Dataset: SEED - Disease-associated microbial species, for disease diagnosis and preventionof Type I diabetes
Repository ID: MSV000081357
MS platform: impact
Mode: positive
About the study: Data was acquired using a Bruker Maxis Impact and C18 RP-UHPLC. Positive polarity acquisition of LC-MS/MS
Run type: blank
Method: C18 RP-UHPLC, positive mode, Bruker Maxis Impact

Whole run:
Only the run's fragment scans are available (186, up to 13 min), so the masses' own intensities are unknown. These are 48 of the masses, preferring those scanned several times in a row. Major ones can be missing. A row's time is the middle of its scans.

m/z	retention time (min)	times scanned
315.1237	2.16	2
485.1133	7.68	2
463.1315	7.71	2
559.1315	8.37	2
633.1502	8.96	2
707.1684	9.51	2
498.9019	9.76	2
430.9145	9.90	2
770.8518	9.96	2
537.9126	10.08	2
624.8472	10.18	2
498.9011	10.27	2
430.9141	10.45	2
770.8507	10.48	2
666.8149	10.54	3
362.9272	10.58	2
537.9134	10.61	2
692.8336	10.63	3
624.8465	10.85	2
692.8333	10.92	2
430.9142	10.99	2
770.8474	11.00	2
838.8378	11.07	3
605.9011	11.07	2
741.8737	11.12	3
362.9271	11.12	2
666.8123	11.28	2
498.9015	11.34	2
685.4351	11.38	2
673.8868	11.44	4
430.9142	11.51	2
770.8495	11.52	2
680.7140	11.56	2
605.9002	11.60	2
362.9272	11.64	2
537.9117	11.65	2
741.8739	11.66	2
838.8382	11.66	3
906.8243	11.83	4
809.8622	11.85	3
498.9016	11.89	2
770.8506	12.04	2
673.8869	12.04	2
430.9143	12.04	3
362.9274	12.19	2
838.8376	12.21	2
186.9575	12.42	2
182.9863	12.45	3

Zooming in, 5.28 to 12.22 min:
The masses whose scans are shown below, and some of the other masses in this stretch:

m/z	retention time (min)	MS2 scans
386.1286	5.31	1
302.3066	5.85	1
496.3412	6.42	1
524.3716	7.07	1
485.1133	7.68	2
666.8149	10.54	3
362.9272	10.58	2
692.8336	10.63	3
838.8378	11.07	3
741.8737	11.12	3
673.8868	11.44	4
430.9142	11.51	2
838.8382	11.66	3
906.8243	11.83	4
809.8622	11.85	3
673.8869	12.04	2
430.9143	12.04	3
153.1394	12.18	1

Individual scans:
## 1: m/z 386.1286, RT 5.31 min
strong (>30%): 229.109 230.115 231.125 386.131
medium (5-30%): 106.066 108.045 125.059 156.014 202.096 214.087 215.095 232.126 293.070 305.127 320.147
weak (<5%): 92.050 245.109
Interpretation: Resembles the [M+H]+ spectrum of Sulfapyrazole (Cc1cc(NS(=O)(=O)c2ccc(N)cc2)n(-c2ccccc2)n1, m/z 329.1067); the precursor differs by +C2H3NO. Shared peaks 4, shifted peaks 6. Formula C18H19N5O3S, [M+H]+. The scaffold is a hypothesis.
Assigned peaks:
- m/z 386.131 C18H20N5O3S+ (precursor)
- m/z 231.125 C12H15N4O+
- m/z 230.115 C14H16NO2+
- m/z 229.109 C12H13N4O+
- m/z 108.045 C6H6NO+
- m/z 106.066 C7H8N+
- m/z 92.050 C6H6N+

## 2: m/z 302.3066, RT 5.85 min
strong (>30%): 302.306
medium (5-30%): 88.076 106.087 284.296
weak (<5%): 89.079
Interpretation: C18H40NO2+; most likely C18H39NO2 as [M+H]+. No structure assigned. Estimated probability 0.91.
Possible structures (probability):
- 0.12 2,2'-(Tetradecylimino)diethanol, CCCCCCCCCCCCCCN(CCO)CCO as [M+H]+
- 0.06 stearic acid, CCCCCCCCCCCCCCCCCC(=O)O as [M+NH4]+
- 0.82 other
Assigned peaks:
- m/z 302.306 C18H40NO2+ (precursor)
- m/z 284.296 C18H38NO+
- m/z 106.087 C4H12NO2+
- m/z 88.076 C4H10NO+

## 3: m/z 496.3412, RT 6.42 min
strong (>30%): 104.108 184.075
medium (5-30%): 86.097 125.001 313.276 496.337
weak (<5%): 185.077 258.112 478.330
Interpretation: LPC 16:0, C24H50NO7P, [M+H]+; lysophosphatidylcholine by its class-specific fragments.
Assigned peaks:
- m/z 496.337 C24H51NO7P+ (precursor)
- m/z 478.330 C24H49NO6P+
- m/z 313.276 C19H37O3+
- m/z 125.001 C2H6O4P+
- m/z 104.108 C5H14NO+
- m/z 86.097 C5H12N+

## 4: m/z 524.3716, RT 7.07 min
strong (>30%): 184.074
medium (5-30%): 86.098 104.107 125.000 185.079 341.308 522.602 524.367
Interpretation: Level 3: LPC 18:0 | C26H54NO7P | [M+H]+.
Assigned peaks:
- m/z 524.367 C26H55NO7P+ (precursor)
- m/z 125.000 C2H6O4P+
- m/z 104.107 C5H14NO+
- m/z 86.098 C5H12N+

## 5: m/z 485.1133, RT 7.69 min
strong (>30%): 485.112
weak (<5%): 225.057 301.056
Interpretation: Ion formula C23H21F3N2NaO3S+; adduct and structure open. This ion alone may not settle the call. Estimated probability 0.90.

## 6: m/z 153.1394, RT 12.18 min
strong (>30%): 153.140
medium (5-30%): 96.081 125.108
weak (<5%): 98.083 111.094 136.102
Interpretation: Ion formula C9H17N2+; adduct and structure open. Estimated probability 1.00. Likely class: Azepanes.
Assigned peaks:
- m/z 153.140 C9H17N2+ (precursor)
- m/z 125.108 C7H13N2+
- m/z 111.094 C6H11N2+
- m/z 96.081 C6H10N+

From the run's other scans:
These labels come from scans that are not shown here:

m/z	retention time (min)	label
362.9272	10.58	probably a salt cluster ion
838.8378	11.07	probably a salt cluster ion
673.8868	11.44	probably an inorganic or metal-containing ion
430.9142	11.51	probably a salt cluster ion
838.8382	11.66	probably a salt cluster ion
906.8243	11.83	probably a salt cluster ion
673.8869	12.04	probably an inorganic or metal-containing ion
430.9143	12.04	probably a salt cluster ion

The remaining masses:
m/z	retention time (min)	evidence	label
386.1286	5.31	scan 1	probably C18H19N5O3S [M+H]+
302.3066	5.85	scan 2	probably C18H39NO2 [M+H]+
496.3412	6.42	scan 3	LPC 16:0, C24H50NO7P [M+H]+
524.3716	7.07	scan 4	LPC 18:0, C26H54NO7P [M+H]+
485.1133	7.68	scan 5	probably C23H21F3N2NaO3S+
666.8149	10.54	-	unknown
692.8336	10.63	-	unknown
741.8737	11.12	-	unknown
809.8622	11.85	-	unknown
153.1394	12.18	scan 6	C9H17N2+